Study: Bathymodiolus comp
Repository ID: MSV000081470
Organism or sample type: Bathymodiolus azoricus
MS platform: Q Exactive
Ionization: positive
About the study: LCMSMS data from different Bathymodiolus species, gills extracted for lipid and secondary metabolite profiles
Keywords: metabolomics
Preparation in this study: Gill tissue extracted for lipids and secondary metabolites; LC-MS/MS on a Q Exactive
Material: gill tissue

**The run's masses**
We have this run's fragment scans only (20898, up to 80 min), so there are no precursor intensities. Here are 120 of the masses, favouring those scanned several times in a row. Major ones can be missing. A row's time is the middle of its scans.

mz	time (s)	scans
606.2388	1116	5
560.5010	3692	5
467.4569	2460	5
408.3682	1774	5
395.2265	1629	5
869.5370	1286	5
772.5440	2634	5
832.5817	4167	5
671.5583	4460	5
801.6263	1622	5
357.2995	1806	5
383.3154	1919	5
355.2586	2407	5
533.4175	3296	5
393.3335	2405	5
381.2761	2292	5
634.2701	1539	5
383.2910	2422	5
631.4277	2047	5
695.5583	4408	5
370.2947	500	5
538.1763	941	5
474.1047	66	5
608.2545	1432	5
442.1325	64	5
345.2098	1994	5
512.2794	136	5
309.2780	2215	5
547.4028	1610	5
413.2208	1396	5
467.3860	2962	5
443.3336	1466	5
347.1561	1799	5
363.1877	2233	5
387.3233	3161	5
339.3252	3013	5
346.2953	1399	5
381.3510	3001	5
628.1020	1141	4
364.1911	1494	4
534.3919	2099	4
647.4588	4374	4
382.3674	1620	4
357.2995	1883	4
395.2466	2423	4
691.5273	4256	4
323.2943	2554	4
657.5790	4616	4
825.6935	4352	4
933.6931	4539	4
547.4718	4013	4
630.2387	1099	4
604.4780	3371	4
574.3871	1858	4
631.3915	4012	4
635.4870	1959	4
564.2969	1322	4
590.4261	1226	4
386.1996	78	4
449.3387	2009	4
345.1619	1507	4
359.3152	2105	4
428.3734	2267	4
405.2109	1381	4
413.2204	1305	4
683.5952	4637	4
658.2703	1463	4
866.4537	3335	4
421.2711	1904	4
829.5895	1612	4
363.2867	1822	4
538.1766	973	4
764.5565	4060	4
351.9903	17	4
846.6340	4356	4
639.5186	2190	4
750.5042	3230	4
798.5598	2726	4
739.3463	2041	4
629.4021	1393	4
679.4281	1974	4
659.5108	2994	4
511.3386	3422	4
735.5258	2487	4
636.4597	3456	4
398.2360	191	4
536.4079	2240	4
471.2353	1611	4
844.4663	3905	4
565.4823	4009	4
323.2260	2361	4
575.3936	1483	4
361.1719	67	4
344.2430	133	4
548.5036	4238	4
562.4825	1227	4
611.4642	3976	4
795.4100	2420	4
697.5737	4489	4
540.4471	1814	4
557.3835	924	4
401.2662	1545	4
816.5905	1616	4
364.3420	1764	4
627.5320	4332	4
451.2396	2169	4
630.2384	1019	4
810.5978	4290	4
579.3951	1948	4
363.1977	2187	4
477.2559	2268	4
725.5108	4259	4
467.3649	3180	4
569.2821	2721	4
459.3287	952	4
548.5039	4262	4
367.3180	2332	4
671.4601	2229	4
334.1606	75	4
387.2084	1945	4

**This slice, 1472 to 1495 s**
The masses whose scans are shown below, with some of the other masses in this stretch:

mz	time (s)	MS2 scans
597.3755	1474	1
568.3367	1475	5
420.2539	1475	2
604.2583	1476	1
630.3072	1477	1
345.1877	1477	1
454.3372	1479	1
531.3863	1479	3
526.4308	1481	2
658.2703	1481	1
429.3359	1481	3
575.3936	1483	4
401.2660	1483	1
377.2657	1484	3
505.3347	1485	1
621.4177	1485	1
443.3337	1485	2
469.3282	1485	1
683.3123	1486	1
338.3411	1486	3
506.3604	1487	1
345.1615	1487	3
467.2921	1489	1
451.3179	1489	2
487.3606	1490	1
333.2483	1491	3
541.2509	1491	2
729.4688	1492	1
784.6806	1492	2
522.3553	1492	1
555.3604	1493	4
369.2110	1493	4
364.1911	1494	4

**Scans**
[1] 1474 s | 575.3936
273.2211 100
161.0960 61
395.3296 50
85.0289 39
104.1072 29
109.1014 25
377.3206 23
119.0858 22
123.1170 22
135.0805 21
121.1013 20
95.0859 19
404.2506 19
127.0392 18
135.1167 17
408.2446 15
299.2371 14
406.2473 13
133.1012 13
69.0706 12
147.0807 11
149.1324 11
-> Best ion formula, uncertain: C34H55O7+. This scan alone may not settle the call.
Peak assignments:
  69.0706: C5H9+
  85.0289: C4H5O2+
  95.0859: C7H11+
  109.1014: C8H13+
  119.0858: C9H11+
  121.1013: C9H13+
  123.1170: C9H15+
  127.0392: C6H7O3+
  133.1012: C10H13+
  135.0805: C9H11O+
  135.1167: C10H15+
  147.0807: C10H11O+
  149.1324: C11H17+
  161.0960: C11H13O+
  273.2211: C19H29O+
  299.2371: C21H31O+
  377.3206: C28H41+

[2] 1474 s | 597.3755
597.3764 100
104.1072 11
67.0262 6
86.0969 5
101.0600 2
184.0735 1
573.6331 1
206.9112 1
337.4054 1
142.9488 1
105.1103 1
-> Fragments with one fitting formula: 104.1072 C5H14NO+, 101.0600 C5H9O2+, 86.0969 C5H12N+. No confident formula. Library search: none.

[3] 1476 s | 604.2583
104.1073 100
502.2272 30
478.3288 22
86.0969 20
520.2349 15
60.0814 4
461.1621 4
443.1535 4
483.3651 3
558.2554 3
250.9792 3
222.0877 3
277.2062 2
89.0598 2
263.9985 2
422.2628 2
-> Fragments with one fitting formula: 104.1073 C5H14NO+, 86.0969 C5H12N+. No confident formula. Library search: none.

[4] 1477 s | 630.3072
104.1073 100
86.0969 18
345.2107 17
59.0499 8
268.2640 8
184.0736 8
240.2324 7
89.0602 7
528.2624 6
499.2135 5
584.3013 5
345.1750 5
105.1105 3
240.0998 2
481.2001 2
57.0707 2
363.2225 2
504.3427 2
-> Fragments with one fitting formula: 104.1073 C5H14NO+, 89.0602 C4H9O2+, 86.0969 C5H12N+, 59.0499 C3H7O+. No confident formula. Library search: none.

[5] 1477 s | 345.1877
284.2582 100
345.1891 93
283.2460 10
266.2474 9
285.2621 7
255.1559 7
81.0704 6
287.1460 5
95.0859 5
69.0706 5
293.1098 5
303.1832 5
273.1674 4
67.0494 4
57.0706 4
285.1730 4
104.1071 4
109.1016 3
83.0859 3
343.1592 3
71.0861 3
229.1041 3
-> Fragments with one fitting formula: 95.0859 C7H11+, 81.0704 C6H9+. No confident formula. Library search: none.

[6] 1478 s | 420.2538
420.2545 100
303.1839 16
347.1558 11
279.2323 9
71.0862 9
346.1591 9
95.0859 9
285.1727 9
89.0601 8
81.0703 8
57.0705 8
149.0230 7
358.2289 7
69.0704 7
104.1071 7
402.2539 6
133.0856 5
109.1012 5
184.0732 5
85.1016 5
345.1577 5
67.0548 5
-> Fragments with one fitting formula: 109.1012 C8H13+, 104.1071 C5H14NO+, 95.0859 C7H11+, 89.0601 C4H9O2+, 85.1016 C6H13+, 81.0703 C6H9+, 71.0862 C5H11+, 69.0704 C5H9+, 67.0548 C5H7+, 57.0705 C4H9+. No confident formula. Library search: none.

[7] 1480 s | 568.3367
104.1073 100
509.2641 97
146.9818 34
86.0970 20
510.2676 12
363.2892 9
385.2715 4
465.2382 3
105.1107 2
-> C28H52NNaO7P+; most likely C28H52NO7P as [M+Na]+. No structure assigned. Class: Glycerophospholipids.
Peak assignments:
  86.0970: C5H12N+
  104.1073: C5H14NO+
  146.9818: C2H5NaO4P+
  509.2641: C25H43NaO7P+

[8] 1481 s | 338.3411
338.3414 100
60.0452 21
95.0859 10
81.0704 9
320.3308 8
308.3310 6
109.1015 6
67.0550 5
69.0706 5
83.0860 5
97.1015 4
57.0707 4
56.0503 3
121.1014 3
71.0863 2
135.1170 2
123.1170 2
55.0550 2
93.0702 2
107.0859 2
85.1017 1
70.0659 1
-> Composition C22H44NO+; not identified further.
Peak assignments:
  55.0550: C4H7+
  56.0503: C3H6N+
  57.0707: C4H9+
  60.0452: C2H6NO+
  67.0550: C5H7+
  69.0706: C5H9+
  70.0659: C4H8N+
  71.0863: C5H11+
  81.0704: C6H9+
  83.0860: C6H11+
  85.1017: C6H13+
  93.0702: C7H9+
  95.0859: C7H11+
  97.1015: C7H13+
  107.0859: C8H11+
  109.1015: C8H13+
  121.1014: C9H13+
  123.1170: C9H15+
  135.1170: C10H15+
  308.3310: C21H42N+
  320.3308: C22H42N+
  338.3414: C22H44NO+ precursor

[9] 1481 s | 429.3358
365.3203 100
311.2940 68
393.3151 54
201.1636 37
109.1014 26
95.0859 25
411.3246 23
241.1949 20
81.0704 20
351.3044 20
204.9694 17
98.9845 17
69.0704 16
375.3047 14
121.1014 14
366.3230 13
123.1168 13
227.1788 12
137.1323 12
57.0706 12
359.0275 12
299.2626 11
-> Composition C28H45O3+; not identified further.
Peak assignments:
  57.0706: C4H9+
  69.0704: C5H9+
  81.0704: C6H9+
  95.0859: C7H11+
  109.1014: C8H13+
  121.1014: C9H13+
  123.1168: C9H15+
  137.1323: C10H17+
  201.1636: C15H21+
  241.1949: C18H25+
  311.2940: C20H39O2+
  351.3044: C26H39+
  365.3203: C27H41+
  375.3047: C28H39+
  393.3151: C28H41O+

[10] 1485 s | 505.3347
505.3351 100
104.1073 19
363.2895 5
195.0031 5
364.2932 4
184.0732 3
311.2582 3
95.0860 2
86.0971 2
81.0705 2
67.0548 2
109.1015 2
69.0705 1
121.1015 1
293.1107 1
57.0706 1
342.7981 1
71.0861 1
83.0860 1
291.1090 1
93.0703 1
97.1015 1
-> Fragments with one fitting formula: 121.1015 C9H13+, 109.1015 C8H13+, 104.1073 C5H14NO+, 95.0860 C7H11+, 86.0971 C5H12N+, 81.0705 C6H9+, 69.0705 C5H9+, 67.0548 C5H7+, 57.0706 C4H9+. No confident formula. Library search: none.

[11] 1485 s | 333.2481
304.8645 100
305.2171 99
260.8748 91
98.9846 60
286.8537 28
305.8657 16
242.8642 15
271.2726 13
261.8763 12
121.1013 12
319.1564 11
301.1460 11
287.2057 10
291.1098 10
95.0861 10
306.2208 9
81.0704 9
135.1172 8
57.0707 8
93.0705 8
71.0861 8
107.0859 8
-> Neutral losses: C2H4 to 305.2171. Fragments with one fitting formula: 121.1013 C9H13+, 107.0859 C8H11+, 95.0861 C7H11+, 93.0705 C7H9+, 81.0704 C6H9+, 71.0861 C5H11+. No confident formula. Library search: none.

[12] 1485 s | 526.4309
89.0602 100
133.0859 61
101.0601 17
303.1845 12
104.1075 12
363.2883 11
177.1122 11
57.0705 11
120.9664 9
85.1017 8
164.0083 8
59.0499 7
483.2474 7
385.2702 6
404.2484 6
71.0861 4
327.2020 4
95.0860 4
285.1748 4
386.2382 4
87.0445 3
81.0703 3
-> Tentatively CCCCCCCCCCCCCOCCOCCOCCOCCOCCOCCOCCO or a related isomer (C27H56O8, [M+NH4]+).
Peak assignments:
  57.0705: C4H9+
  59.0499: C3H7O+
  71.0861: C5H11+
  85.1017: C6H13+
  101.0601: C5H9O2+

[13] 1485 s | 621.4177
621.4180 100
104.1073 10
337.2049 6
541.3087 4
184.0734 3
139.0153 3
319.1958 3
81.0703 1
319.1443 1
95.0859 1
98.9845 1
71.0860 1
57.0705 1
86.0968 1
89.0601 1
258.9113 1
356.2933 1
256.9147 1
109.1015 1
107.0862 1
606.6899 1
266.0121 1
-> Fragments with one fitting formula: 109.1015 C8H13+, 107.0862 C8H11+, 104.1073 C5H14NO+, 95.0859 C7H11+, 89.0601 C4H9O2+, 86.0968 C5H12N+, 81.0703 C6H9+, 71.0860 C5H11+, 57.0705 C4H9+. No confident formula. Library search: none.

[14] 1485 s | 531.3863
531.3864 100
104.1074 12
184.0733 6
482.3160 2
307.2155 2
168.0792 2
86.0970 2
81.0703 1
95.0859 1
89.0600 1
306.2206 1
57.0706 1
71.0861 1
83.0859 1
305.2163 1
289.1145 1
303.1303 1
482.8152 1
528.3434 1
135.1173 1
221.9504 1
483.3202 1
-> Comes out with scan 12, and the two masses fit one molecule, C27H56O8, as [M+NH4]+ there and [M+Na]+ here. From this scan alone: Fragments with one fitting formula: 135.1173 C10H15+, 104.1074 C5H14NO+, 95.0859 C7H11+, 89.0600 C4H9O2+, 86.0970 C5H12N+, 83.0859 C6H11+, 81.0703 C6H9+, 71.0861 C5H11+, 57.0706 C4H9+. No confident formula. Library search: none.

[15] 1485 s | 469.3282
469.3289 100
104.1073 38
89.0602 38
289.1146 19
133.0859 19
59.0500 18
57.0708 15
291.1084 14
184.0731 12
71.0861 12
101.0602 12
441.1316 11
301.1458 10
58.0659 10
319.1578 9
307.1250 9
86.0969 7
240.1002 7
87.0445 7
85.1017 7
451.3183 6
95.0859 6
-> Neutral losses: H2O to 451.3183. Fragments with one fitting formula: 104.1073 C5H14NO+, 101.0602 C5H9O2+, 95.0859 C7H11+, 89.0602 C4H9O2+, 87.0445 C4H7O2+, 86.0969 C5H12N+, 85.1017 C6H13+, 71.0861 C5H11+, 58.0659 C3H8N+. No confident formula. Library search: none.

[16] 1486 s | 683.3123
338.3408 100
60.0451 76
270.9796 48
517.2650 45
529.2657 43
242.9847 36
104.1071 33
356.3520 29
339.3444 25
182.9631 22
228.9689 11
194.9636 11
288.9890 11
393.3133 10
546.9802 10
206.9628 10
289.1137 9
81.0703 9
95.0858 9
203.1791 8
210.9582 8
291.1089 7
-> Fragments with one fitting formula: 104.1071 C5H14NO+, 95.0858 C7H11+, 81.0703 C6H9+, 60.0451 C2H6NO+. No confident formula. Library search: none.

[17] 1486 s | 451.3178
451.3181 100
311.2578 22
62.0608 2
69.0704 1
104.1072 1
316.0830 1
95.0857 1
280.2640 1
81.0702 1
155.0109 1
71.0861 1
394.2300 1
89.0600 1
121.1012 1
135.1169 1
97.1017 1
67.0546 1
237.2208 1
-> C28H44NaO3+; most likely C28H44O3 as [M+Na]+. No structure assigned. Another ion of the same compound would help confirm this.
Peak assignments:
  69.0704: C5H9+
  81.0702: C6H9+
  95.0857: C7H11+
  311.2578: C19H35O3+
  451.3181: C28H44NaO3+ precursor

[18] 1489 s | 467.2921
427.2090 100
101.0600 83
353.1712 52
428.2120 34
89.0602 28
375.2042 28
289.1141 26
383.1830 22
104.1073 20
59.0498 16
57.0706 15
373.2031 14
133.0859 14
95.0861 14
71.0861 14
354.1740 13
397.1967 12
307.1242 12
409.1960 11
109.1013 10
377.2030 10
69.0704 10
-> Best ion formula, uncertain: C28H44KO3+. Another ion of the same compound would help confirm this. Much of the strong signal is not assigned to this ion.

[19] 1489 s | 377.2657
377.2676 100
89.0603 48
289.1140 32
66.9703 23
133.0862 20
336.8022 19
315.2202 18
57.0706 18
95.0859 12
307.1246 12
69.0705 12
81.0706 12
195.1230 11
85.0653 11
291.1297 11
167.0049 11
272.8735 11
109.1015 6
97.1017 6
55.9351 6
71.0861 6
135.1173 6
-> Fragments with one fitting formula: 135.1173 C10H15+, 133.0862 C6H13O3+, 109.1015 C8H13+, 97.1017 C7H13+, 95.0859 C7H11+, 89.0603 C4H9O2+, 85.0653 C5H9O+, 81.0706 C6H9+, 71.0861 C5H11+, 69.0705 C5H9+, 57.0706 C4H9+. No confident formula. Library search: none.

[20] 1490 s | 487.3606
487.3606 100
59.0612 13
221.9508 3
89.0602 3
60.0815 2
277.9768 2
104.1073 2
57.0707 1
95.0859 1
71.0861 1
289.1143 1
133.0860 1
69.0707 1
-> Best ion formula, uncertain: C25H52NaO7+. Another ion of the same compound would help confirm this.

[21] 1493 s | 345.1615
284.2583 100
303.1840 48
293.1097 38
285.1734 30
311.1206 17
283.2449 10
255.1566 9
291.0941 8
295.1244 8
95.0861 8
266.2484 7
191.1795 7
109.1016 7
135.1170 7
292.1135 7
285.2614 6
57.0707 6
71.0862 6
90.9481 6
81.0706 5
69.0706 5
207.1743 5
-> Fragments with one fitting formula: 135.1170 C10H15+, 109.1016 C8H13+, 95.0861 C7H11+, 81.0706 C6H9+, 71.0862 C5H11+, 69.0706 C5H9+, 57.0707 C4H9+. No confident formula. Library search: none.

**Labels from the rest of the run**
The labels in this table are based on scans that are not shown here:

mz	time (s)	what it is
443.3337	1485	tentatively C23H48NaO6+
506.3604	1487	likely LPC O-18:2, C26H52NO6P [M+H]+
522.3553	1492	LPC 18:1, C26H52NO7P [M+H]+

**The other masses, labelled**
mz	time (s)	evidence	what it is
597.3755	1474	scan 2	no label
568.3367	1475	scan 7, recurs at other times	probably C28H52NO7P [M+Na]+ (perhaps background, or a peak's tail)
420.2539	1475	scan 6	no label
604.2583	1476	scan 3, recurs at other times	no label (perhaps background, or a peak's tail)
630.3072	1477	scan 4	no label
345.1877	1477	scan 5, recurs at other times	no label (perhaps background, or a peak's tail)
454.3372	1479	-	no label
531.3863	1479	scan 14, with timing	probably [M+Na]+ of the molecule that gives 526.4308 (tentatively CCCCCCCCCCCCCOCCOCCOCCOCCOCCOCCOCCO or an isomer), usually a lab contaminant
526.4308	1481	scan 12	tentatively CCCCCCCCCCCCCOCCOCCOCCOCCOCCOCCOCCO or an isomer, C27H56O8 [M+NH4]+, usually a lab contaminant
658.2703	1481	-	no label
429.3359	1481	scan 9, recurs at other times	C28H45O3+ (perhaps background, or a peak's tail)
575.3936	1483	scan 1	tentatively C34H55O7+
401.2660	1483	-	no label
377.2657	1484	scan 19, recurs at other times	no label (perhaps background, or a peak's tail)
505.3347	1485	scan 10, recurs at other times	no label (perhaps background, or a peak's tail)
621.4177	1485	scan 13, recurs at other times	no label (perhaps background, or a peak's tail)
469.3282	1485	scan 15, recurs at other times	no label (perhaps background, or a peak's tail)
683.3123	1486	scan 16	no label
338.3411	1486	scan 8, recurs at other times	C22H44NO+ (perhaps background, or a peak's tail)
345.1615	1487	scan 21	no label
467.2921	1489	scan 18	tentatively C28H44KO3+ (the spectrum may be mixed)
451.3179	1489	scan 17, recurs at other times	probably C28H44O3 [M+Na]+ (perhaps background, or a peak's tail)
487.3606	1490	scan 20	tentatively C25H52NaO7+
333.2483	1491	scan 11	no label
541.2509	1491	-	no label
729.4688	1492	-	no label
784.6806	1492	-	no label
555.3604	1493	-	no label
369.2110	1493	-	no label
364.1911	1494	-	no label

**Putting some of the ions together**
- At 1481 s, 2 masses probably come from one molecule, tentatively CCCCCCCCCCCCCOCCOCCOCCOCCOCCOCCOCCO or an isomer (C27H56O8), usually a lab contaminant: 526.4308 [M+NH4]+ and 531.3863 [M+Na]+.